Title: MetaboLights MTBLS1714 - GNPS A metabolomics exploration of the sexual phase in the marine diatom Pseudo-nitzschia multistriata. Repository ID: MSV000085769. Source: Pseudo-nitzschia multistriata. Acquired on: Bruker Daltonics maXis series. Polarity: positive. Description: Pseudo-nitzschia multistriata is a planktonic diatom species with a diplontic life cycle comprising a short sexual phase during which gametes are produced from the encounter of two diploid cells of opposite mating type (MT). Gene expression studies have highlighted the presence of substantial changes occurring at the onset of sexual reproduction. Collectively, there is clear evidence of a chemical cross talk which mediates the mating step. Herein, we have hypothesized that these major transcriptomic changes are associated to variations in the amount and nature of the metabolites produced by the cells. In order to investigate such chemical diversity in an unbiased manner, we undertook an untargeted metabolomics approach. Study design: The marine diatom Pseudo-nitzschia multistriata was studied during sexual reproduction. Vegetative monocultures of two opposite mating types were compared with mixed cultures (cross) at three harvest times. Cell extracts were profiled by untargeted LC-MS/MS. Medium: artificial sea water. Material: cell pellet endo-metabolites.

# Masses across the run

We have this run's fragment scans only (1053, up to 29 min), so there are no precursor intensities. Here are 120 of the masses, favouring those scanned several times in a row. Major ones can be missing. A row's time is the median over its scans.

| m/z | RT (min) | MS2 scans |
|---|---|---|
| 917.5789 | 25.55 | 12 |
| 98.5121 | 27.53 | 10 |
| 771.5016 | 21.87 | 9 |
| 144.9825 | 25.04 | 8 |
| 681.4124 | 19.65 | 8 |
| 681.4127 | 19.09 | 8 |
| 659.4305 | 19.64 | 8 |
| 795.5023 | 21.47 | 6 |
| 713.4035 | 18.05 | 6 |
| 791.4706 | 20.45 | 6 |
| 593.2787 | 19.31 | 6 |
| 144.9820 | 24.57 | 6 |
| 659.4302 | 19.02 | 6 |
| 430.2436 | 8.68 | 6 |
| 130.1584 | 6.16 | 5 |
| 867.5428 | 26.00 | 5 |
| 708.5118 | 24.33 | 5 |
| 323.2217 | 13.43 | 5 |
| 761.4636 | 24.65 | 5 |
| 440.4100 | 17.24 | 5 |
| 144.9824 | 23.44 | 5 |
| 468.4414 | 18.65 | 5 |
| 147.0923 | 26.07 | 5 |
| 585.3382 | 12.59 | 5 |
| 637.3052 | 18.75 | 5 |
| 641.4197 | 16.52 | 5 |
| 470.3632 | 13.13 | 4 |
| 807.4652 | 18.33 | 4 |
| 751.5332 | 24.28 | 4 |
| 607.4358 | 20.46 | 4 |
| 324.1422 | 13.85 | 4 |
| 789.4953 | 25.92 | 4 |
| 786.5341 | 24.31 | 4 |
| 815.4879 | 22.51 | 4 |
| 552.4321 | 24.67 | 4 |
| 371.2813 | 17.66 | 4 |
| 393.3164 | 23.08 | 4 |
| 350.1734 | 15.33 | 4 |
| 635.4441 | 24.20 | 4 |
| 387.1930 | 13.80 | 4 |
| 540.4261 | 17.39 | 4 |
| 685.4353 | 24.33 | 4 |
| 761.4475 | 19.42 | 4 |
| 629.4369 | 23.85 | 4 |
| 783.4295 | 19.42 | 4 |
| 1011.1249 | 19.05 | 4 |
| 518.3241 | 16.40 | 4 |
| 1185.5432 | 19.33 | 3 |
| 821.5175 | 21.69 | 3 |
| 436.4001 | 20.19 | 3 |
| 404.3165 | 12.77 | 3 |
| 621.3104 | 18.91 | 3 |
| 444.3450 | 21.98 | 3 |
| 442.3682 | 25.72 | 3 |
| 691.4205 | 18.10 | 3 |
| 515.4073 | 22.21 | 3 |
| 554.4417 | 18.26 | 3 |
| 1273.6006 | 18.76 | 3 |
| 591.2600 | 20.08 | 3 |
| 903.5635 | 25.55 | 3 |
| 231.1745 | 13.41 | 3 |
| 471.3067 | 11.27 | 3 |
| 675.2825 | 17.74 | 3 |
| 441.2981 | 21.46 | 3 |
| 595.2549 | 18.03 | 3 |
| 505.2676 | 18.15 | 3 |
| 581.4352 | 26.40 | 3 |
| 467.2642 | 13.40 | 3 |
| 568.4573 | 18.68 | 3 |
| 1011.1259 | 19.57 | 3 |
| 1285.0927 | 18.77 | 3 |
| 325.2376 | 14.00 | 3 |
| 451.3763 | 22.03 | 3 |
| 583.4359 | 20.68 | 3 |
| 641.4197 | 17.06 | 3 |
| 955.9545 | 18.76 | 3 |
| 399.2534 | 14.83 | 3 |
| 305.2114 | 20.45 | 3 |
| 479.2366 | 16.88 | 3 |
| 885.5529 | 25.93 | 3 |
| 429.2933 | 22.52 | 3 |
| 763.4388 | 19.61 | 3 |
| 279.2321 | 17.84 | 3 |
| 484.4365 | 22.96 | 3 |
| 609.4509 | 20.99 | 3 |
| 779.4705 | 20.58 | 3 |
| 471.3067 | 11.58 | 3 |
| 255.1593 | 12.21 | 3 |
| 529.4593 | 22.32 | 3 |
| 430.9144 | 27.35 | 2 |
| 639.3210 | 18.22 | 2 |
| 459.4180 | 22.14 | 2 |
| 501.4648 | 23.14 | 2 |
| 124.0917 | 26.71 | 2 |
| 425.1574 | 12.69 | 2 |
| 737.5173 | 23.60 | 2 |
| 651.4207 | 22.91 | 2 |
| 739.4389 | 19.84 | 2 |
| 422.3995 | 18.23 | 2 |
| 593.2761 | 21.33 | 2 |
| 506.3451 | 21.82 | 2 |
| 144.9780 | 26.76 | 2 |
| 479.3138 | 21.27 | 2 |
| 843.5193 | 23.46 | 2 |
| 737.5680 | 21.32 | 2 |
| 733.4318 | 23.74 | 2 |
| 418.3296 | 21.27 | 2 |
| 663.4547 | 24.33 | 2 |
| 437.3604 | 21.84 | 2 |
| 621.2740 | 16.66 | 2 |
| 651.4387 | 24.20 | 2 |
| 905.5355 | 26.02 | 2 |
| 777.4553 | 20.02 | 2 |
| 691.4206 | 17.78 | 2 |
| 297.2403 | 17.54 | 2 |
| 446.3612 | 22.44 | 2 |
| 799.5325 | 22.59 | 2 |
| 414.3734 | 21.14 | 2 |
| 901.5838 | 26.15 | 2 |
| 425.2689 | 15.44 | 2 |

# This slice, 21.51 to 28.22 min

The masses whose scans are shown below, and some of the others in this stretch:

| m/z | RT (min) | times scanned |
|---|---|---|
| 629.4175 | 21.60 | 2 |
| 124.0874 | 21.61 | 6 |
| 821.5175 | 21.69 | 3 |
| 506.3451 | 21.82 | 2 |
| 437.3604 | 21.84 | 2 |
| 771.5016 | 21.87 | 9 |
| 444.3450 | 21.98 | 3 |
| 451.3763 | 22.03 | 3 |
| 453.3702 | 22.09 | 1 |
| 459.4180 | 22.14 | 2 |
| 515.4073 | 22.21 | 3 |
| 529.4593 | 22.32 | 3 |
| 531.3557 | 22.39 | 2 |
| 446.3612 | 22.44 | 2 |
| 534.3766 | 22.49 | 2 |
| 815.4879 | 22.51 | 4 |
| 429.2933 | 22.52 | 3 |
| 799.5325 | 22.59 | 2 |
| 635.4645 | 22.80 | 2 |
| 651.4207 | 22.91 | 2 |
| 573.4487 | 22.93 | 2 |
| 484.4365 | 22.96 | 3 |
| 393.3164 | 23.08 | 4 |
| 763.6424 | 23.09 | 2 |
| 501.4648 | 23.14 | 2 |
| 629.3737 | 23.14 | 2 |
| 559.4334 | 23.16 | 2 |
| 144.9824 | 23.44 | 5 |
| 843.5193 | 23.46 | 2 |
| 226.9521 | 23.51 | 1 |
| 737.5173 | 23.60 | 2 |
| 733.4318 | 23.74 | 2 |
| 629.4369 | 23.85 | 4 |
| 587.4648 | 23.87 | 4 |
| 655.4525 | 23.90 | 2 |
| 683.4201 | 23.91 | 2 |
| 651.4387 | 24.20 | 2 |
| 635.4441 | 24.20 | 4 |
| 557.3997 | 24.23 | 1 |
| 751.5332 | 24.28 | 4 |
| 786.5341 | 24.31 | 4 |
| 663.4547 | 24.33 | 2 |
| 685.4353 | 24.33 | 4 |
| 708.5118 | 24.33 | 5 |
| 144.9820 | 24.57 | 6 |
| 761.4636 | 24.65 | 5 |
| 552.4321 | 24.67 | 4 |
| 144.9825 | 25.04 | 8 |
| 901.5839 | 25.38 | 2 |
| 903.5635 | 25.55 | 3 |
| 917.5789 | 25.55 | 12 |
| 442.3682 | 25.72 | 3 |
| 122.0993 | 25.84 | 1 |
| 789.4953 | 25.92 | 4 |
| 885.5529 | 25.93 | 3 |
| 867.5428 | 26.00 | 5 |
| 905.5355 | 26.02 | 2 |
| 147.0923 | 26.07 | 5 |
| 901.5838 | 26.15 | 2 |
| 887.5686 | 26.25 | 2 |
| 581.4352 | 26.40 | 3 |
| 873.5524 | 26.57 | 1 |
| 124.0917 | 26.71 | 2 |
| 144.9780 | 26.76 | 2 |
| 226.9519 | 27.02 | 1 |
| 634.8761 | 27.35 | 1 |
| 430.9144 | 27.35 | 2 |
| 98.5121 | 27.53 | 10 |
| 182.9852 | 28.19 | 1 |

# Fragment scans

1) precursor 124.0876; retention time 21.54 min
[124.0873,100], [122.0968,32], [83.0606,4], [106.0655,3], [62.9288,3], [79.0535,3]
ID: Ion formula probably C6H10N3+.

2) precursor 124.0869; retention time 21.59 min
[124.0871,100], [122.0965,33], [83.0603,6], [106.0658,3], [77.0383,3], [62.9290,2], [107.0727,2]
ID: Ion formula probably C6H10N3+. A better scan would help confirm this.

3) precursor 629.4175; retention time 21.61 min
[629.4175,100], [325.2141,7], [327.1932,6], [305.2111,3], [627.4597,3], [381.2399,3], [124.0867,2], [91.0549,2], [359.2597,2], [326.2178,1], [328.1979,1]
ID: Low-mass fragments fit 124.0867 C6H10N3+, 91.0549 C7H7+.

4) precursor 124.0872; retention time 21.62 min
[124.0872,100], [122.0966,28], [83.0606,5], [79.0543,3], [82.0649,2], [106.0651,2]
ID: Ion formula probably C6H10N3+.

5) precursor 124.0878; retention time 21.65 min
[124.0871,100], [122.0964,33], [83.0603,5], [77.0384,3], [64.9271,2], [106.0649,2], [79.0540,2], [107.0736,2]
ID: Ion formula probably C6H10N3+.

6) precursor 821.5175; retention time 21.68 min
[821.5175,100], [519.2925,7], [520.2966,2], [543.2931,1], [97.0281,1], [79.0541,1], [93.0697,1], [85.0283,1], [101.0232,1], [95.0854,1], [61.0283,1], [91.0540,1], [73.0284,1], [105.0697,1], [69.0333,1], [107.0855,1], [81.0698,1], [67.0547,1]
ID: Low-mass fragments fit 107.0855 C8H11+, 105.0697 C8H9+, 101.0232 C4H5O3+, 95.0854 C7H11+, 93.0697 C7H9+, 91.0540 C7H7+, 85.0283 C4H5O2+, 81.0698 C6H9+, 79.0541 C6H7+, 73.0284 C3H5O2+, 67.0547 C5H7+, 61.0283 C2H5O2+.

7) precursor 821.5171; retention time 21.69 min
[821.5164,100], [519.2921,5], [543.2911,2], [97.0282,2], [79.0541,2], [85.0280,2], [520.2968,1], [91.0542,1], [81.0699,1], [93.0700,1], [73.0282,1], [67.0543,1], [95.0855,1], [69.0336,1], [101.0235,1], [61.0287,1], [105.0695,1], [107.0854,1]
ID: Low-mass fragments fit 107.0854 C8H11+, 105.0695 C8H9+, 101.0235 C4H5O3+, 95.0855 C7H11+, 93.0700 C7H9+, 91.0542 C7H7+, 85.0280 C4H5O2+, 81.0699 C6H9+, 79.0541 C6H7+, 73.0282 C3H5O2+, 69.0336 C4H5O+, 67.0543 C5H7+, 61.0287 C2H5O2+.

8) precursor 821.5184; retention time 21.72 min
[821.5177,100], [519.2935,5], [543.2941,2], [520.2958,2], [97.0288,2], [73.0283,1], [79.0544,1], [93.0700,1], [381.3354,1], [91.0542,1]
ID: Low-mass fragments fit 97.0288 C5H5O2+, 93.0700 C7H9+, 91.0542 C7H7+, 79.0544 C6H7+, 73.0283 C3H5O2+.

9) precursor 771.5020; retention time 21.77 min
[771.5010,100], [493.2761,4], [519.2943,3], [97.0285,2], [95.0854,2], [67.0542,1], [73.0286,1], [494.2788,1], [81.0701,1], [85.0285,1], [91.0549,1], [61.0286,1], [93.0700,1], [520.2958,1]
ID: Low-mass fragments fit 95.0854 C7H11+, 93.0700 C7H9+, 91.0549 C7H7+, 85.0285 C4H5O2+, 81.0701 C6H9+, 73.0286 C3H5O2+, 67.0542 C5H7+, 61.0286 C2H5O2+.

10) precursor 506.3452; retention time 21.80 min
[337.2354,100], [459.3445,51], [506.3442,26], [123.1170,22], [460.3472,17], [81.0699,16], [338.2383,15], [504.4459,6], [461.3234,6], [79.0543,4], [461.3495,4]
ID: Ion formula probably C27H49NNaO6+. (p = 0.66).
Annotated peaks:
- 506.3442 = C27H49NNaO6+ (precursor)
- 461.3234 = C26H46NaO5+ loss of CH3NO
- 337.2354 = C18H34NaO4+
- 123.1170 = C9H15+
- 81.0699 = C6H9+

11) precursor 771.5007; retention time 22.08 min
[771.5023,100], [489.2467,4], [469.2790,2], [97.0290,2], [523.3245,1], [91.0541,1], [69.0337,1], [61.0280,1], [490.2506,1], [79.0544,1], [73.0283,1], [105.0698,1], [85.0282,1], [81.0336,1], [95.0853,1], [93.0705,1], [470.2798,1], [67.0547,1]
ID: Low-mass fragments fit 105.0698 C8H9+, 97.0290 C5H5O2+, 95.0853 C7H11+, 93.0705 C7H9+, 91.0541 C7H7+, 85.0282 C4H5O2+, 81.0336 C5H5O+, 79.0544 C6H7+, 73.0283 C3H5O2+, 69.0337 C4H5O+, 67.0547 C5H7+, 61.0280 C2H5O2+.

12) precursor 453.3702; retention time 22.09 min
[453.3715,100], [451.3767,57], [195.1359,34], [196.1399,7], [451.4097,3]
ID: Likely formula C29H50O2 ([M+Na]+, ion C29H50NaO2+).

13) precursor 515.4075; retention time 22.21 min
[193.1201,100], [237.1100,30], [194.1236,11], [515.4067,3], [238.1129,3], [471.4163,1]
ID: Formula candidates: C31H56NaO4+, score 0.09.

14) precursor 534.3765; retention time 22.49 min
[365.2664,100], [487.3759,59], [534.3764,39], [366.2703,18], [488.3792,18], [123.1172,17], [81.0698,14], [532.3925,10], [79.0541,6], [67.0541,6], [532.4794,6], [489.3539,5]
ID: Ion formula probably C29H53NNaO6+. (p = 0.63).
Annotated peaks:
- 534.3764 = C29H53NNaO6+ (precursor)
- 489.3539 = C28H50NaO5+ loss of CH3NO
- 365.2664 = C20H38NaO4+
- 123.1172 = C9H15+
- 81.0698 = C6H9+
- 79.0541 = C6H7+
- 67.0541 = C5H7+

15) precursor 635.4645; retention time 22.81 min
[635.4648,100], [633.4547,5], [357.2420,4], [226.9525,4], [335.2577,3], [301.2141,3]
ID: Composition C39H64NaO5+; not identified further. (p = 0.95). Class: Glycerolipids.
Annotated peaks:
- 635.4648 = C39H64NaO5+ (precursor)
- 301.2141 = C18H30NaO2+

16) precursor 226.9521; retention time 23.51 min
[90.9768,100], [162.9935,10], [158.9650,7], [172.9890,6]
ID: Likely salt cluster ion. (p = 0.65)

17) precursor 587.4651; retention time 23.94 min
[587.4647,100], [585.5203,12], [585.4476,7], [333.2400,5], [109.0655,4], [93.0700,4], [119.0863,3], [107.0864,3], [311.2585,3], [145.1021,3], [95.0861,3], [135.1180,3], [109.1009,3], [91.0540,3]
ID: Likely formula C35H64O5 ([M+Na]+, ion C35H64NaO5+). (p = 0.91).
Annotated peaks:
- 587.4647 = C35H64NaO5+ (precursor)
- 333.2400 = C19H34NaO3+
- 311.2585 = C19H35O3+
- 145.1021 = C11H13+
- 135.1180 = C10H15+
- 119.0863 = C9H11+
- 109.1009 = C8H13+
- 109.0655 = C7H9O+
- 107.0864 = C8H11+
- 95.0861 = C7H11+
- 93.0700 = C7H9+
- 91.0540 = C7H7+

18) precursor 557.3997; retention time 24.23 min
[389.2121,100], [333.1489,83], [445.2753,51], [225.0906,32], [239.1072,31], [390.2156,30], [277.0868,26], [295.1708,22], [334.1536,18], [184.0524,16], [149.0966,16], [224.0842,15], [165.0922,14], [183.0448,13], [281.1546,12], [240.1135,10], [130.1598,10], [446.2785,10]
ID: Formula candidates: C38H53O3+, score 0.59. The first would be C38H52O3 as [M+H]+. Assuming C38H53O3+: assigned ions: 445.2753 C30H37O3+, 389.2121 C26H29O3+, 333.1489 C22H21O3+, 295.1708 C20H23O2+, 281.1546 C19H21O2+, 277.0868 C18H13O3+, 239.1072 C16H15O2+, 225.0906 C15H13O2+, 183.0448 C12H7O2+, 165.0922 C10H13O2+, 149.0966 C10H13O+.

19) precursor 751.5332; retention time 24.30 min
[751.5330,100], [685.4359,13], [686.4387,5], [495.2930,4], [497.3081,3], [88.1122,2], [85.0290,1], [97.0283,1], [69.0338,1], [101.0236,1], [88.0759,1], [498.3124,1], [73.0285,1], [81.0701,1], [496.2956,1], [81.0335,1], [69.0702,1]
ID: Low-mass fragments fit 101.0236 C4H5O3+, 88.1122 C5H14N+, 88.0759 C4H10NO+, 85.0290 C4H5O2+, 81.0701 C6H9+, 73.0285 C3H5O2+, 69.0702 C5H9+, 69.0338 C4H5O+.

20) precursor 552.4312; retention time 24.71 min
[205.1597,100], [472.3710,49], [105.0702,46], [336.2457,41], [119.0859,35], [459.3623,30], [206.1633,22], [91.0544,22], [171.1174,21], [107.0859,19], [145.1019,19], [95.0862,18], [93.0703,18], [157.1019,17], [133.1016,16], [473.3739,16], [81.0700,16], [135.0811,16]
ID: Low-mass fragments fit 171.1174 C13H15+, 157.1019 C12H13+, 145.1019 C11H13+, 135.0811 C9H11O+, 133.1016 C10H13+, 119.0859 C9H11+, 107.0859 C8H11+, 105.0702 C8H9+, 95.0862 C7H11+, 93.0703 C7H9+, 91.0544 C7H7+, 81.0700 C6H9+.

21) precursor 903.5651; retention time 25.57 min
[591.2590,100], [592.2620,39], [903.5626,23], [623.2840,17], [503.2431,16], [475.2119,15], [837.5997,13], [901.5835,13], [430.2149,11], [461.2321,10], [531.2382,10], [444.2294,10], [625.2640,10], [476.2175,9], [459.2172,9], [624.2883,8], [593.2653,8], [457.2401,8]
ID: Likely formula C55H74N4O7 ([M+H]+, ion C55H75N4O7+). (p = 0.75). Class: Tetrapyrroles and derivatives.
Annotated peaks:
- 903.5626 = C55H75N4O7+ (precursor)
- 625.2640 = C35H37N4O7+
- 623.2840 = C36H39N4O6+
- 591.2590 = C35H35N4O5+
- 476.2175 = C27H30N3O5+
- 444.2294 = C27H30N3O3+

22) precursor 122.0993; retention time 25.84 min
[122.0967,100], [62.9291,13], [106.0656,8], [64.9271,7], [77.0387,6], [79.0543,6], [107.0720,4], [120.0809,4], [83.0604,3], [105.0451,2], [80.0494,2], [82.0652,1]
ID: Likely formula C8H11N ([M+H]+, ion C8H12N+).

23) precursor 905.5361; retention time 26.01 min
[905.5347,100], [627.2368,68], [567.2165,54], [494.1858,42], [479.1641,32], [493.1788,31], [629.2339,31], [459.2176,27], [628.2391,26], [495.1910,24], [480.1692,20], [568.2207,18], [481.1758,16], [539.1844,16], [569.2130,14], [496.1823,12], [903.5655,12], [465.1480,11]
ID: Ion formula probably C55H74ClN4O5+. (p = 0.55).
Annotated peaks:
- 905.5347 = C55H74ClN4O5+ (precursor)
- 627.2368 = C35H36ClN4O5+
- 567.2165 = C33H32ClN4O3+
- 539.1844 = C31H28ClN4O3+
- 495.1910 = C30H27N2O5+
Candidates for C55H73ClN4O5 [M+H]+, with the chance of each:
- 0.13 C=CC1=C(C)C2=NC1=CC1=NC(=CC3=C(C)C4=C(O)C(C(=O)OC)C(=C5NC(=C2Cl)C(C)C5CCC(=O)OCC=C(C)CCCC(C)CCCC(C)CCCC(C)C)C4=N3)C(CC)=C1C
- 0.87 other

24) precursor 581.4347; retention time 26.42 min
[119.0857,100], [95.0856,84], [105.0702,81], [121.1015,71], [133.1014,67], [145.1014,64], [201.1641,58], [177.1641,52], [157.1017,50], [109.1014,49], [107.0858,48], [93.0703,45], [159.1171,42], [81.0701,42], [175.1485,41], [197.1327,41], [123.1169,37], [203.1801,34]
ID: Ion formula probably C41H57O2+. (p = 0.72).
Annotated peaks:
- 203.1801 = C15H23+
- 201.1641 = C15H21+
- 197.1327 = C15H17+
- 177.1641 = C13H21+
- 175.1485 = C13H19+
- 159.1171 = C12H15+
- 157.1017 = C12H13+
- 145.1014 = C11H13+
- 133.1014 = C10H13+
- 123.1169 = C9H15+
- 121.1015 = C9H13+
- 119.0857 = C9H11+
- 109.1014 = C8H13+
- 107.0858 = C8H11+
- 105.0702 = C8H9+
- 95.0856 = C7H11+
- 93.0703 = C7H9+
- 81.0701 = C6H9+

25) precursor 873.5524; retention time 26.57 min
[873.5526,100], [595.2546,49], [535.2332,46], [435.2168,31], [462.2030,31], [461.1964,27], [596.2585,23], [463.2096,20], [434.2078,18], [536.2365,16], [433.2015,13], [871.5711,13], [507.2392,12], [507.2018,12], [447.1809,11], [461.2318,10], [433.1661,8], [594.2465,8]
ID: Ion formula probably C54H73N4O6+. (p = 0.69). Class: Tetrapyrroles and derivatives.
Annotated peaks:
- 873.5526 = C54H73N4O6+ (precursor)
- 595.2546 = C34H35N4O6+
- 594.2465 = C34H34N4O6+•
- 535.2332 = C32H31N4O4+
- 507.2392 = C31H31N4O3+
- 507.2018 = C30H27N4O4+
- 463.2096 = C26H29N3O5+•
- 462.2030 = C26H28N3O5+
- 434.2078 = C25H28N3O4+
Candidates for C54H72N4O6 [M+H]+, with the chance of each:
- 0.24 CCC1=C(C)C2=NC1=CC1=NC3=C(C4=NC(=CC5=NC(=C2)C(C)=C5C)C(C)C4CCC(=O)OCC=C(C)CCCC(C)CCCC(C)CCCC(C)C)C(O)(C(=O)OC)C(=O)C3=C1C
- 0.23 CCC1=C(C)c2cc3[nH]c(cc4nc(c5c6[nH]c(cc1n2)c(C)c6C(=O)C5C(=O)OC)C(CCC(=O)OCC=C(C)CCCC(C)CCCC(C)CCCC(C)C)C4C)c(C)c3C=O
- 0.07 C=CC1=C(C)C2=NC1=CC1=NC(=CC3=C(C)C4=C(O)C(O)(C(=O)OC)C(=C5NC(=C2)CC5CCC(=O)OCC=C(C)CCCC(C)CCCC(C)CCCC(C)C)C4=N3)C(CC)=C1C
- 0.46 other

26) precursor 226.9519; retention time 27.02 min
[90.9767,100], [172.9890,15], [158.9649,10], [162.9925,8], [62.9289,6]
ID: Likely salt cluster ion. (p = 0.65)

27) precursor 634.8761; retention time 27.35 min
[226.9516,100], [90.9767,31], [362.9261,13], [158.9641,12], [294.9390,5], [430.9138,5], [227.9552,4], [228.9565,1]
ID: Likely salt cluster ion. (p = 0.80)

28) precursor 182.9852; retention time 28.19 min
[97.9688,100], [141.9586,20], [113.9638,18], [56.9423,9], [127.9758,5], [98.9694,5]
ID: Likely inorganic or metal-containing ion. (p = 0.80)

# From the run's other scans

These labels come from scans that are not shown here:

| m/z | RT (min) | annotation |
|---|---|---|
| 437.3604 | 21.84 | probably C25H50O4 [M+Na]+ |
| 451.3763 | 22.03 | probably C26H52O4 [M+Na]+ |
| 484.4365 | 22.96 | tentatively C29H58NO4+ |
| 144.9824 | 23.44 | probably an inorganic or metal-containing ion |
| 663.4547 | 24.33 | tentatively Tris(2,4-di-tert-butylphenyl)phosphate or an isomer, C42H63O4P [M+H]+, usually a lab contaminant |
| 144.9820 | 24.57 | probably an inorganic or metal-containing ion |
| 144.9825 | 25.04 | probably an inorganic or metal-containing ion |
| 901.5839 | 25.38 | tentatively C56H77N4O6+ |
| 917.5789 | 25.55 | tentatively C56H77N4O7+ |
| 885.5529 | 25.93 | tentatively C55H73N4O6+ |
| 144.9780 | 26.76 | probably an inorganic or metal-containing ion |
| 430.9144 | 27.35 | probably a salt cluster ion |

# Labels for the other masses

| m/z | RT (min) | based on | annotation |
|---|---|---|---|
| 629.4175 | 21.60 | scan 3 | unknown |
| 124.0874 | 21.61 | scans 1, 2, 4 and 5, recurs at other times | tentatively C6H10N3+ (perhaps background, or a peak's tail) |
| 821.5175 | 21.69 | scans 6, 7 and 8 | unknown |
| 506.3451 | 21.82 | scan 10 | tentatively C27H49NNaO6+ |
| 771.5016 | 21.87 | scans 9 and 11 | unknown |
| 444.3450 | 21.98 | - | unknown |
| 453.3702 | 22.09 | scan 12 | probably C29H50O2 [M+Na]+ |
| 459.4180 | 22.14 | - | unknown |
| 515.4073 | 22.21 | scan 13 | unknown |
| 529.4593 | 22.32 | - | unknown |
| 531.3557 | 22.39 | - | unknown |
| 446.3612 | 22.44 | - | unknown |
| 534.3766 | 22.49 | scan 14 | tentatively C29H53NNaO6+ |
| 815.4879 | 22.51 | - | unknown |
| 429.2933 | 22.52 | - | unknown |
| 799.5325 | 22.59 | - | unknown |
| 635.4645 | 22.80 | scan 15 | C39H64NaO5+ |
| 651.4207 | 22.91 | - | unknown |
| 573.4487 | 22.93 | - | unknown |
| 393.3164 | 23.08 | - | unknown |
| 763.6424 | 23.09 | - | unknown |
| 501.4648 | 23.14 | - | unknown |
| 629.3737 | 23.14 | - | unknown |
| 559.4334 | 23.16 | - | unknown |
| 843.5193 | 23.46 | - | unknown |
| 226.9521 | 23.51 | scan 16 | probably a salt cluster ion |
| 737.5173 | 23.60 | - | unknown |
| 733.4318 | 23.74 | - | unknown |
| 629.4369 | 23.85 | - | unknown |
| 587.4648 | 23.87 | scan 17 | probably C35H64O5 [M+Na]+ |
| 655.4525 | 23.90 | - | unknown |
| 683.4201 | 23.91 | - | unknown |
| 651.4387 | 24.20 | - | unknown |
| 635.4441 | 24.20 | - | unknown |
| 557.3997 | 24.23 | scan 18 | unknown |
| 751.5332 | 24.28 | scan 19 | unknown |
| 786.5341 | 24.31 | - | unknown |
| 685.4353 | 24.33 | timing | probably [M+Na]+ of the molecule that gives 663.4547 (tentatively Tris(2,4-di-tert-butylphenyl)phosphate or an isomer), usually a lab contaminant |
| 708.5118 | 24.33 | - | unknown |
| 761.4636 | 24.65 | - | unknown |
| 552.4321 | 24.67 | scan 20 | unknown |
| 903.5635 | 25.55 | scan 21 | probably C55H74N4O7 [M+H]+ |
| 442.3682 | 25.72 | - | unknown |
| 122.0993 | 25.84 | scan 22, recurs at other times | probably C8H11N [M+H]+ (perhaps background, or a peak's tail) |
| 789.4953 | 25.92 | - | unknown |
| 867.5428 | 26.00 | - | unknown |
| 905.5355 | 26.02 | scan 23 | tentatively C55H74ClN4O5+ |
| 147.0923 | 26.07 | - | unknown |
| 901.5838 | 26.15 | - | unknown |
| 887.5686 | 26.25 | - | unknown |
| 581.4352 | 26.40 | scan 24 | tentatively C41H57O2+ |
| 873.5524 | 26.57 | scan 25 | tentatively C54H73N4O6+ |
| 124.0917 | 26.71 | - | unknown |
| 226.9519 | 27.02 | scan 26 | probably a salt cluster ion |
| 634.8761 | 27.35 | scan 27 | probably a salt cluster ion |
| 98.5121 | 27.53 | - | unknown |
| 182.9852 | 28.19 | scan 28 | probably an inorganic or metal-containing ion |

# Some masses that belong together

- At 24.33 min, 2 masses probably come from one molecule, tentatively Tris(2,4-di-tert-butylphenyl)phosphate or an isomer (C42H63O4P), usually a lab contaminant: 663.4547 [M+H]+ and 685.4353 [M+Na]+.